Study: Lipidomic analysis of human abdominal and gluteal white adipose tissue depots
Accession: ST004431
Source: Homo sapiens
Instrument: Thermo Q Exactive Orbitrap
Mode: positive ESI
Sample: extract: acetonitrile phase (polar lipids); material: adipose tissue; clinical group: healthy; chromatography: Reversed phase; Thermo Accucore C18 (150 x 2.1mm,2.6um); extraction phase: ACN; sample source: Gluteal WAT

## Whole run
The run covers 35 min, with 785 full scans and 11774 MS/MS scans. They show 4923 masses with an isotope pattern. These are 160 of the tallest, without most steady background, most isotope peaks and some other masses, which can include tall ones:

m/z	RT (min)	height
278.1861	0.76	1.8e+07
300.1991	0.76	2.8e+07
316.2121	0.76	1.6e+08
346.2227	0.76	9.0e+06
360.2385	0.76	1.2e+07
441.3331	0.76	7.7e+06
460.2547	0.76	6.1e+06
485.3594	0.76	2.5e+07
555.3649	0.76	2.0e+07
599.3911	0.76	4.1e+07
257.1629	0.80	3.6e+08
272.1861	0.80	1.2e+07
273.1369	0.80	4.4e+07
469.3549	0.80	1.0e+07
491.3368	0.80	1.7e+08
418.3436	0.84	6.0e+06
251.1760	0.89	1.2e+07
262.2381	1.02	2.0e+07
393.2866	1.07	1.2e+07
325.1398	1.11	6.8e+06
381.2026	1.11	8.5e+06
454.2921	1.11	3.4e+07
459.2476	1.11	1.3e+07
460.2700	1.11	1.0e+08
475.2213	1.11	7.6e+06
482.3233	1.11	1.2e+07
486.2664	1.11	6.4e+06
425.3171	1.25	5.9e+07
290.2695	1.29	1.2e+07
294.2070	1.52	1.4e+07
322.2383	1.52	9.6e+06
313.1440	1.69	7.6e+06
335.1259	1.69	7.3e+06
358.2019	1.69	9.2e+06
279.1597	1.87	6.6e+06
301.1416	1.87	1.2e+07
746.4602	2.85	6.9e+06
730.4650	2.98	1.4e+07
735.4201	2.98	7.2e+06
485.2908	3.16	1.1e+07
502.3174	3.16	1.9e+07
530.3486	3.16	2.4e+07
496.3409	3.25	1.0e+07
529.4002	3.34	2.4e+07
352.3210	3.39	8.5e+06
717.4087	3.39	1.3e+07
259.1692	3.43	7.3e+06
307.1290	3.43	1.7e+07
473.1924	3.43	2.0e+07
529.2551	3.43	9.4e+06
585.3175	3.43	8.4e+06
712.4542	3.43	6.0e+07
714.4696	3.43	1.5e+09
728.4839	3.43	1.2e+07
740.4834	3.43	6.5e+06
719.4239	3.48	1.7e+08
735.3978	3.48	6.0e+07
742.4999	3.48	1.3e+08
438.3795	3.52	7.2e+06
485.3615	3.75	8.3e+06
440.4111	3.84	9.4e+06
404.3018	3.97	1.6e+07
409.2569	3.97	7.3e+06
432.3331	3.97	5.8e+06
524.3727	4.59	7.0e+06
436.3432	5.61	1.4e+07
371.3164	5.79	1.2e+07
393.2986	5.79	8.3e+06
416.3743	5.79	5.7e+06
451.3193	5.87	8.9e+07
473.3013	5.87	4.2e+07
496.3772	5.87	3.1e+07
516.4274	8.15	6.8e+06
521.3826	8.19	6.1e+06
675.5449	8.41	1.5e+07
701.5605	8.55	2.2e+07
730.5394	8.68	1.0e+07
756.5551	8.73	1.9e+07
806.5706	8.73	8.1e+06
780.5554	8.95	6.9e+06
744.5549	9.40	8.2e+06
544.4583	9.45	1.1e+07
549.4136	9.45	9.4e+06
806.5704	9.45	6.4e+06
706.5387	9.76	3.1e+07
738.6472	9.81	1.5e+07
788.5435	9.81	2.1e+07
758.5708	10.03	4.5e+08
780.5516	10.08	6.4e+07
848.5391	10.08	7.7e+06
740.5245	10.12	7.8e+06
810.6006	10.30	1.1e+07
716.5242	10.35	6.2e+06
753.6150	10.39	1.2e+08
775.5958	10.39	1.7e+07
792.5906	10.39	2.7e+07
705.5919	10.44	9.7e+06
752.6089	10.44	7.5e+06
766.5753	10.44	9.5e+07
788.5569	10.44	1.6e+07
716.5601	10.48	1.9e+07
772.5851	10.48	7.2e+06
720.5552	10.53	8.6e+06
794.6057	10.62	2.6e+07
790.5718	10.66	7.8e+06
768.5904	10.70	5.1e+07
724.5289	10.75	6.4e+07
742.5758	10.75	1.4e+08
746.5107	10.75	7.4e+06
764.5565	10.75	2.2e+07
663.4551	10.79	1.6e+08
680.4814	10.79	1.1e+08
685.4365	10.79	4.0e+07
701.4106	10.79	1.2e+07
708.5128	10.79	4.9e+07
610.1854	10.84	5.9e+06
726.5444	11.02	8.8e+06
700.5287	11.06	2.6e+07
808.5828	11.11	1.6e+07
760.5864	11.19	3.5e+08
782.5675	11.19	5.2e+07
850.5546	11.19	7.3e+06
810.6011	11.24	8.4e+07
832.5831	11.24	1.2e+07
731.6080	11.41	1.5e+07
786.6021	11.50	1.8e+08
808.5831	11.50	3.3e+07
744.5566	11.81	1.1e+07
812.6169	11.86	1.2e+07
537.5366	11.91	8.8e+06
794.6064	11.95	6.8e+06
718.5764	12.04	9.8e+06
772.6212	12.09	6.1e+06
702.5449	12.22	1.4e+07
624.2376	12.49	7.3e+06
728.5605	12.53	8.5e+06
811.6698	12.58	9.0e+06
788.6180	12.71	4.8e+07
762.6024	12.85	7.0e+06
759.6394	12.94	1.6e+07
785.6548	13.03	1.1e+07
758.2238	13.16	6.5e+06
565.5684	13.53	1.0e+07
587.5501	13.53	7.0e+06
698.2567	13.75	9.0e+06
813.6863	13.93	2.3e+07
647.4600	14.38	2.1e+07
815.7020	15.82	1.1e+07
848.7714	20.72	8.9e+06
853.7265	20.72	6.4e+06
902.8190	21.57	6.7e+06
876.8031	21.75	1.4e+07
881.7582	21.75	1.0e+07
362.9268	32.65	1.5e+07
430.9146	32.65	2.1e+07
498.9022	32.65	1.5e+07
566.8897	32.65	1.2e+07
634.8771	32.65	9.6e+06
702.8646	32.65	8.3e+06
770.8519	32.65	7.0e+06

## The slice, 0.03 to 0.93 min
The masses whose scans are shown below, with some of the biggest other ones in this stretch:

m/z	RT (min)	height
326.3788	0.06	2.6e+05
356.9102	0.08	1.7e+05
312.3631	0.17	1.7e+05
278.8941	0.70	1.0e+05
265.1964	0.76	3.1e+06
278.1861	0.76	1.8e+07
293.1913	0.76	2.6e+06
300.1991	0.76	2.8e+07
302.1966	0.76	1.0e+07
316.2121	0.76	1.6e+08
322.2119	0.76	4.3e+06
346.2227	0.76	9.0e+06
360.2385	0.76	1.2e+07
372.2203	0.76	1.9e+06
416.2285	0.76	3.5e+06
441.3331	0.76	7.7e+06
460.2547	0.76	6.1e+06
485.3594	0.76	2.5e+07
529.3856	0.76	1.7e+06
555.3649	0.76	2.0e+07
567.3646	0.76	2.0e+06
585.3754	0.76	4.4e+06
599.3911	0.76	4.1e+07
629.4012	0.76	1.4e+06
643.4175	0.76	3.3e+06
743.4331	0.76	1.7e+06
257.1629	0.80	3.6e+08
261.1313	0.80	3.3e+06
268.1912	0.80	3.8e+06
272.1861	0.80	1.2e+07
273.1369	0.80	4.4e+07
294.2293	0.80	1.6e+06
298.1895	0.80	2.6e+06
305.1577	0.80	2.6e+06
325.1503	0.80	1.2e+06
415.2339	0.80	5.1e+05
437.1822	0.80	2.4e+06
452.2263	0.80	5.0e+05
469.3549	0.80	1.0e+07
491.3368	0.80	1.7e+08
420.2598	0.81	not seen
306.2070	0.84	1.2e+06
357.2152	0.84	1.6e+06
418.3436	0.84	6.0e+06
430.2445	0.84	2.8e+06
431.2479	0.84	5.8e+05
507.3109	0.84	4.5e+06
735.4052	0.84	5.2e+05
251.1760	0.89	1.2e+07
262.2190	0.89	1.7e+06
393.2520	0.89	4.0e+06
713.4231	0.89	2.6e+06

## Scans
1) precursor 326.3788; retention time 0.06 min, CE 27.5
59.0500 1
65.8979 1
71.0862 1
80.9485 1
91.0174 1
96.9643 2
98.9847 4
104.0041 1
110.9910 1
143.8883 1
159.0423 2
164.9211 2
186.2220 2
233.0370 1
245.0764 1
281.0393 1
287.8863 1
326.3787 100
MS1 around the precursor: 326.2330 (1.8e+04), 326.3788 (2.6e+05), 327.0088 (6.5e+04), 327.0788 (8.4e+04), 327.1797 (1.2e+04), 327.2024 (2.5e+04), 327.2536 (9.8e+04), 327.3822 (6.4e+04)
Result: Tentative composition C22H48N+.

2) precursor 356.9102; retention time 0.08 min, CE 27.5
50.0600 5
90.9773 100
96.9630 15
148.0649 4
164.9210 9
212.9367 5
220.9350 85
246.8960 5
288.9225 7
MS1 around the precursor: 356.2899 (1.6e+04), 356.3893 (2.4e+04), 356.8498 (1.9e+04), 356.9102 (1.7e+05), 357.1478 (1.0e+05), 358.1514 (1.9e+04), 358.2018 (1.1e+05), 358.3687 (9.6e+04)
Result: Reads as inorganic or metal-containing ion. A better scan would help confirm this. The spectrum may be mixed.

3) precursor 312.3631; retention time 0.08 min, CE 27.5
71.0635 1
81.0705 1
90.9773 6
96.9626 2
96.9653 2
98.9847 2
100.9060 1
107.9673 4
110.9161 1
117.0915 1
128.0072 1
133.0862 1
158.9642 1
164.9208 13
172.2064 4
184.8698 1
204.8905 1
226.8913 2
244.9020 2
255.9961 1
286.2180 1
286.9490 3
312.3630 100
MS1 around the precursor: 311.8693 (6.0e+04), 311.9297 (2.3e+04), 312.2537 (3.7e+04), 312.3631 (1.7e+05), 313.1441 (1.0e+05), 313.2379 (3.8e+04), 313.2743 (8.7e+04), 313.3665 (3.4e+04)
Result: Fragments with one fitting formula: 172.2064 C11H26N+, 81.0705 C6H9+. The spectrum may be mixed.

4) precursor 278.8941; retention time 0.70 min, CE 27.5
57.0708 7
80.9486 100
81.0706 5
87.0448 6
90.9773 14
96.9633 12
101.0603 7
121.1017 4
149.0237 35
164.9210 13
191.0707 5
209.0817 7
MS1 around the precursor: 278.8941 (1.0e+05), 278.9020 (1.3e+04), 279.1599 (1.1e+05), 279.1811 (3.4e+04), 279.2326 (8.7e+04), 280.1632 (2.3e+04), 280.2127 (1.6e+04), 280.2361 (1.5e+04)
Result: No annotation. The spectrum may be mixed.

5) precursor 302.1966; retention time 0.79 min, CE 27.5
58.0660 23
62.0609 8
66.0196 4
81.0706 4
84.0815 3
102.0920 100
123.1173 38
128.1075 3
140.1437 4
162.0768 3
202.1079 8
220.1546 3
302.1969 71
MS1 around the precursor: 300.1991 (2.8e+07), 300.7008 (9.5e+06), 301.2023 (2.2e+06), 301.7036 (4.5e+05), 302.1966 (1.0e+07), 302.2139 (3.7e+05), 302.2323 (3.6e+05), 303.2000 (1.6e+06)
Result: Tentatively CC1(C)CC(OC(=O)CCC(=O)O)CC(C)(C)N1CCO or a related isomer (C15H27NO5, [M+H]+).
Fragment ions:
58.0660 C3H8N+
62.0609 C2H8NO+
81.0706 C6H9+
102.0920 C5H12NO+
123.1173 C9H15+
140.1437 C9H18N+
202.1079 C9H16NO4+
302.1969 precursor

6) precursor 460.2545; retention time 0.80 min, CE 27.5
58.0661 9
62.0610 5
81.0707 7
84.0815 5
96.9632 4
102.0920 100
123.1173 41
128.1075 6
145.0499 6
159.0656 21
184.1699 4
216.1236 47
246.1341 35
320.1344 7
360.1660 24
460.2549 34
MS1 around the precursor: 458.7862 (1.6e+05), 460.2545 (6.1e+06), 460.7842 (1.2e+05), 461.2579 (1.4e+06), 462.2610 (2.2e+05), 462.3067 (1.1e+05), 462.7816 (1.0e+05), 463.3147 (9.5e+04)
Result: Formula candidates: C22H38NO9+ 0.77. Under C22H38NO9+: peaks explained: 360.1660 C16H26NO8+, 320.1344 C13H22NO8+, 246.1341 C11H20NO5+, 216.1236 C10H18NO4+, 159.0656 C7H11O4+, 145.0499 C6H9O4+, 123.1173 C9H15+, 81.0707 C6H9+.

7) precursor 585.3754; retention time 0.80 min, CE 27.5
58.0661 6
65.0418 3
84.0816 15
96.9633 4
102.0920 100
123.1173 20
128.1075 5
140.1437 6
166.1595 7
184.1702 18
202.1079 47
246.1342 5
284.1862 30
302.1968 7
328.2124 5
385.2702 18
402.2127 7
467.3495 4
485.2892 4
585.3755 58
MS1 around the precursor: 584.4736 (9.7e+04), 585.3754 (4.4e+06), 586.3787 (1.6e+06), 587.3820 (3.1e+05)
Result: Tentative composition C30H53N2O9+.
Fragment ions:
58.0661 C3H8N+
84.0816 C5H10N+
102.0920 C5H12NO+
123.1173 C9H15+
128.1075 C7H14NO+
140.1437 C9H18N+
166.1595 C11H20N+
184.1702 C11H22NO+
202.1079 C9H16NO4+
246.1342 C11H20NO5+
284.1862 C15H26NO4+
302.1968 C15H28NO5+
328.2124 C17H30NO5+
385.2702 C20H37N2O5+
402.2127 C19H32NO8+
467.3495 C26H47N2O5+
585.3755 precursor
Ranked candidates for C30H52N2O9 [M+H]+:
CC1(C)CC(OC(=O)CCC(=O)OC2CC(C)(C)N(CCOC(=O)CCC(=O)O)C(C)(C)C2)CC(C)(C)N1CCO (in silico) (0.10)
other (0.90)

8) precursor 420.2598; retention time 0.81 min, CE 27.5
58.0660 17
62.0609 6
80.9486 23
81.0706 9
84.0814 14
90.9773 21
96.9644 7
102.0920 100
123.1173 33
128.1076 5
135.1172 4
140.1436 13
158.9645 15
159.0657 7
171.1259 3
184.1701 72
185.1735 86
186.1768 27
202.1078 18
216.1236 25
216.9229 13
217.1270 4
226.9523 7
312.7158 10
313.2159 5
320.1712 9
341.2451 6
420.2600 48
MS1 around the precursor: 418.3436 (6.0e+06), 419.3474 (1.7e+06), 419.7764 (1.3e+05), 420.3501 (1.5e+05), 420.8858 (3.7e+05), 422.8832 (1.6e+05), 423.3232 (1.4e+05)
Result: Fragments with one fitting formula: 159.0657 C7H11O4+, 140.1436 C9H18N+, 123.1173 C9H15+, 102.0920 C5H12NO+, 84.0814 C5H10N+.

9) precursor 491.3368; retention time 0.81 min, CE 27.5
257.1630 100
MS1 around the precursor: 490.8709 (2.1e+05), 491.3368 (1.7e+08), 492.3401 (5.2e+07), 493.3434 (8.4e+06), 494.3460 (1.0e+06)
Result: Tentative composition C28H44N4NaO2+. A better scan would help confirm this.
Fragment ions:
257.1630 C14H22N2NaO+

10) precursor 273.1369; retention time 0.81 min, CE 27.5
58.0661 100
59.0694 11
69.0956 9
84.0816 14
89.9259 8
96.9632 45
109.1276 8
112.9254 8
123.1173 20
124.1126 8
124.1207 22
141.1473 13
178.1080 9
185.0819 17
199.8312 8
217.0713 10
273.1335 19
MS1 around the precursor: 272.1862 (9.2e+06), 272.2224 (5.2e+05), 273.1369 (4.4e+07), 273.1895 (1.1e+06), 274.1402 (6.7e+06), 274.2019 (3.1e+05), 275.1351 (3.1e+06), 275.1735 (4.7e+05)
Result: Fragments with one fitting formula: 124.1126 C8H14N+, 123.1173 C9H15+.

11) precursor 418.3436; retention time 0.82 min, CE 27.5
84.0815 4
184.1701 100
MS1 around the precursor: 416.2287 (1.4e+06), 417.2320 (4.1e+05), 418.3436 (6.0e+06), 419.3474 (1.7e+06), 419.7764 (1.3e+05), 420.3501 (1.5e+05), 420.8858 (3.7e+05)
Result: Tentative composition C25H44N3O2+.
Fragment ions:
184.1701 C11H22NO+

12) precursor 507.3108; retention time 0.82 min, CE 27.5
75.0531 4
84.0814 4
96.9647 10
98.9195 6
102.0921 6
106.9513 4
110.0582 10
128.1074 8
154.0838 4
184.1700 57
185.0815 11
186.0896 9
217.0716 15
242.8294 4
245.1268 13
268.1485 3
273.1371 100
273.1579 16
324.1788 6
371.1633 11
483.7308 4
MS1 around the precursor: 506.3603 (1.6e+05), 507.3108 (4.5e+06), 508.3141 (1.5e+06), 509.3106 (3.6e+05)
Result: Comes out with scan 9, and the two masses fit one molecule, C28H44N4O2, as [M+Na]+ there and [M+K]+ here. That would make the ion C28H44KN4O2+.
Fragment ions:
102.0921 C5H12NO+
128.1074 C7H14NO+
184.1700 C11H22NO+
186.0896 C7H17KNO2+
273.1371 C14H22KN2O+

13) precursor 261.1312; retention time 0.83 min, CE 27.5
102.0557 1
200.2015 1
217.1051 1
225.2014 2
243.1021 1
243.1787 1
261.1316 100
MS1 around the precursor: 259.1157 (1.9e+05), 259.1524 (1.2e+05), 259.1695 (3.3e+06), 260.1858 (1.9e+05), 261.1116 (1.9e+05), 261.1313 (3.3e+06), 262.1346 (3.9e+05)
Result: Tentative composition C10H22NaO6+. A better scan would help confirm this.

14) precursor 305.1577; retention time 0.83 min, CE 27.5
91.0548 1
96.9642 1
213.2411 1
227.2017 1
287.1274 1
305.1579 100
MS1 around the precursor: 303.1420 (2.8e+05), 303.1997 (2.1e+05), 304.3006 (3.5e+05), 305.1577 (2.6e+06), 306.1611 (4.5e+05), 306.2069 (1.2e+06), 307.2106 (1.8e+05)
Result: Ion formula C12H26NaO7+; adduct and structure open. This ion alone may not settle the call.

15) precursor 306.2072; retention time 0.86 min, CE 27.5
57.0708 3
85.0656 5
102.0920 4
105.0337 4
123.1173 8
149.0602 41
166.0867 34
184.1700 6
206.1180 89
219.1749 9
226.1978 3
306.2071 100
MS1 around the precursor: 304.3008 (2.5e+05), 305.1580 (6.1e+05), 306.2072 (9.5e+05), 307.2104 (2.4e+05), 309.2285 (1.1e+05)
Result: C18H28NO3+; most likely C18H27NO3 as [M+H]+. No structure assigned. Likely class: Benzene and substituted derivatives.
Fragment ions:
85.0656 C5H9O+
102.0920 C5H12NO+
105.0337 C7H5O+
123.1173 C9H15+
149.0602 C9H9O2+
166.0867 C9H12NO2+
184.1700 C11H22NO+
206.1180 C12H16NO2+
219.1749 C15H23O+
306.2071 precursor
Ranked candidates for C18H27NO3 [M+H]+:
CC1(C)CC(O)CC(C)(C)N1CCOC(=O)c1ccccc1 (in silico) (0.22)
other (0.78)

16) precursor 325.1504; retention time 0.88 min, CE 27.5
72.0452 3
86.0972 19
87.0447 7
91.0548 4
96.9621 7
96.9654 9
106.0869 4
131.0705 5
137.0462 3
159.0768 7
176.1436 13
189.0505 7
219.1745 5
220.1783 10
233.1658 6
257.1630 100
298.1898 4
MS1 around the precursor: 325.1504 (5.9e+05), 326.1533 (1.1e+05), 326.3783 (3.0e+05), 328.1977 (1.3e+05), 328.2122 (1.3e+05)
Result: Fragments with one fitting formula: 159.0768 C6H11N2O3+, 87.0447 C4H7O2+.

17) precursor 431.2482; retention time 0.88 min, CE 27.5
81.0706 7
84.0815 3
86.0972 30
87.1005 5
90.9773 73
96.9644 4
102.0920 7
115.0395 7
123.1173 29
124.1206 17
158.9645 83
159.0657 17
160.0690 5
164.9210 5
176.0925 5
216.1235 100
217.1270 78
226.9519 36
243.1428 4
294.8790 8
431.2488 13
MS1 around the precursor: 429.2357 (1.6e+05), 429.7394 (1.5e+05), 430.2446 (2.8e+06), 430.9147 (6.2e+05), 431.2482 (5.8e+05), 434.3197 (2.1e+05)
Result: Ion formula C21H36NO8+; adduct and structure open. What was isolated is the M+1 isotope of that ion. The spectrum may be mixed.

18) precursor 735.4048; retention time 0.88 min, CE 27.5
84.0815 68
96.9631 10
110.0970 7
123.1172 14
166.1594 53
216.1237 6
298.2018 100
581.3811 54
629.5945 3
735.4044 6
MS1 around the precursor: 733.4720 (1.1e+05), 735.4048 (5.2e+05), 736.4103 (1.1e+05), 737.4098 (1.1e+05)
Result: Formula candidates: C36H60N2NaO12+ 0.10. Fragments with one fitting formula: 166.1594 C11H20N+, 123.1172 C9H15+, 110.0970 C7H12N+, 84.0815 C5H10N+. Commonly read as 84.0815 (lysine or pipecolate immonium), though other structures fit.

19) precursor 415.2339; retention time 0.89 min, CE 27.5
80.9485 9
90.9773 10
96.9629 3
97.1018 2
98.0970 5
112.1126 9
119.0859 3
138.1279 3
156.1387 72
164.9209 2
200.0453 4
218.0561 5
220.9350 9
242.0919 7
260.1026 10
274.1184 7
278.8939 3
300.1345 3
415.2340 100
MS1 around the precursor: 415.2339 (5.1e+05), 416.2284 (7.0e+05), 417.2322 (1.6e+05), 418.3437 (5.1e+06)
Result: Fragments with one fitting formula: 156.1387 C9H18NO+, 112.1126 C7H14N+, 98.0970 C6H12N+.

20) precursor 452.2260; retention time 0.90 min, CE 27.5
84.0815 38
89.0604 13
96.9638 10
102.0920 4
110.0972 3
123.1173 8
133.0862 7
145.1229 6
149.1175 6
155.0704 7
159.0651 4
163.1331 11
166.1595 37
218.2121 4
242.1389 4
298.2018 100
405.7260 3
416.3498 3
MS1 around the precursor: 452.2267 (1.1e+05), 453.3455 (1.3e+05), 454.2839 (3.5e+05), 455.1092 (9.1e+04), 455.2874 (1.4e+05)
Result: C21H35NNaO8+; most likely C21H35NO8 as [M+Na]+. No structure assigned.
Fragment ions:
84.0815 C5H10N+
89.0604 C4H9O2+
123.1173 C9H15+
133.0862 C6H13O3+
145.1229 C8H17O2+
149.1175 C7H17O3+
155.0704 C8H11O3+
163.1331 C8H19O3+
166.1595 C11H20N+
298.2018 C16H28NO4+
Ranked candidates for C21H35NO8 [M+Na]+:
COC(=O)CCC(=O)OCCN1C(C)(C)CC(OC(=O)CCC(=O)OC)CC1(C)C (0.52)
other (0.48)

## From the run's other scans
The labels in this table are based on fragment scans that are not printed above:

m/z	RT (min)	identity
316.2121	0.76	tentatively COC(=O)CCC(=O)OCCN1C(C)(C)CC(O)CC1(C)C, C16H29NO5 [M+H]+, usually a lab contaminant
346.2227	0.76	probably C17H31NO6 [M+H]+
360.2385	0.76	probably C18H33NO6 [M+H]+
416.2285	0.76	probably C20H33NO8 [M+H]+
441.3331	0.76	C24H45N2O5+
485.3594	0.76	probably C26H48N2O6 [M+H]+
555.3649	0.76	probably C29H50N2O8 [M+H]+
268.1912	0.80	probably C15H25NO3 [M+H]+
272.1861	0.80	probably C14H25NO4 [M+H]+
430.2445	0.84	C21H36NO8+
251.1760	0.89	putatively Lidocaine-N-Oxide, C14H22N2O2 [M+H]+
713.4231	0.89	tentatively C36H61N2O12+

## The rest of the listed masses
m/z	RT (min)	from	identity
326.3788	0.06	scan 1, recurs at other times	tentatively C22H48N+ (perhaps background, or a peak's tail)
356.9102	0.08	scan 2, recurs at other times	probably an inorganic or metal-containing ion (perhaps background, or a peak's tail)
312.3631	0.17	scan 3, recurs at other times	no label (perhaps background, or a peak's tail)
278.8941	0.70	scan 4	no label
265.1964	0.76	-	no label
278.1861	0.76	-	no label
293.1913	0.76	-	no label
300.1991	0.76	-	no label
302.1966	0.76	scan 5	tentatively CC1(C)CC(OC(=O)CCC(=O)O)CC(C)(C)N1CCO or an isomer, C15H27NO5 [M+H]+, usually a lab contaminant
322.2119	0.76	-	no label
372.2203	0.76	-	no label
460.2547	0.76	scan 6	no label
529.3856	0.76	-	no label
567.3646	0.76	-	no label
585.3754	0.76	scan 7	tentatively C30H53N2O9+
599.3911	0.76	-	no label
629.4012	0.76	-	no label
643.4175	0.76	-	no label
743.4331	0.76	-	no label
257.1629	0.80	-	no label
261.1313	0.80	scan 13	tentatively C10H22NaO6+
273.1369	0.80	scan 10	no label
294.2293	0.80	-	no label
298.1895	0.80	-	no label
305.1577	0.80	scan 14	probably C12H26NaO7+
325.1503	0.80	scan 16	no label
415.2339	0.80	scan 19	no label
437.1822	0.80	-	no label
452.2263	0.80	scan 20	probably C21H35NO8 [M+Na]+
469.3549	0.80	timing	probably [M+H]+ of the molecule that gives 491.3368 (tentatively C28H44N4O2)
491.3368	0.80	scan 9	tentatively C28H44N4NaO2+, which with 469.3549 and 507.3109 fits [M+Na]+ of C28H44N4O2
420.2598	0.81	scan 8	no label
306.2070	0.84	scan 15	probably C18H27NO3 [M+H]+
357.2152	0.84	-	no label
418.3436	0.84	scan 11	tentatively C25H44N3O2+
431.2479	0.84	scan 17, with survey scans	probably an isotope peak of 430.2445
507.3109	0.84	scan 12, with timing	probably [M+K]+ of the molecule that gives 491.3368 (tentatively C28H44N4O2)
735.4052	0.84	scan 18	no label
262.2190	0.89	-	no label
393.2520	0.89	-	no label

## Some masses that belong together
- At 0.80 min, 3 masses probably come from one molecule, C28H44N4O2: 491.3368 [M+Na]+, 469.3549 [M+H]+ and 507.3109 [M+K]+.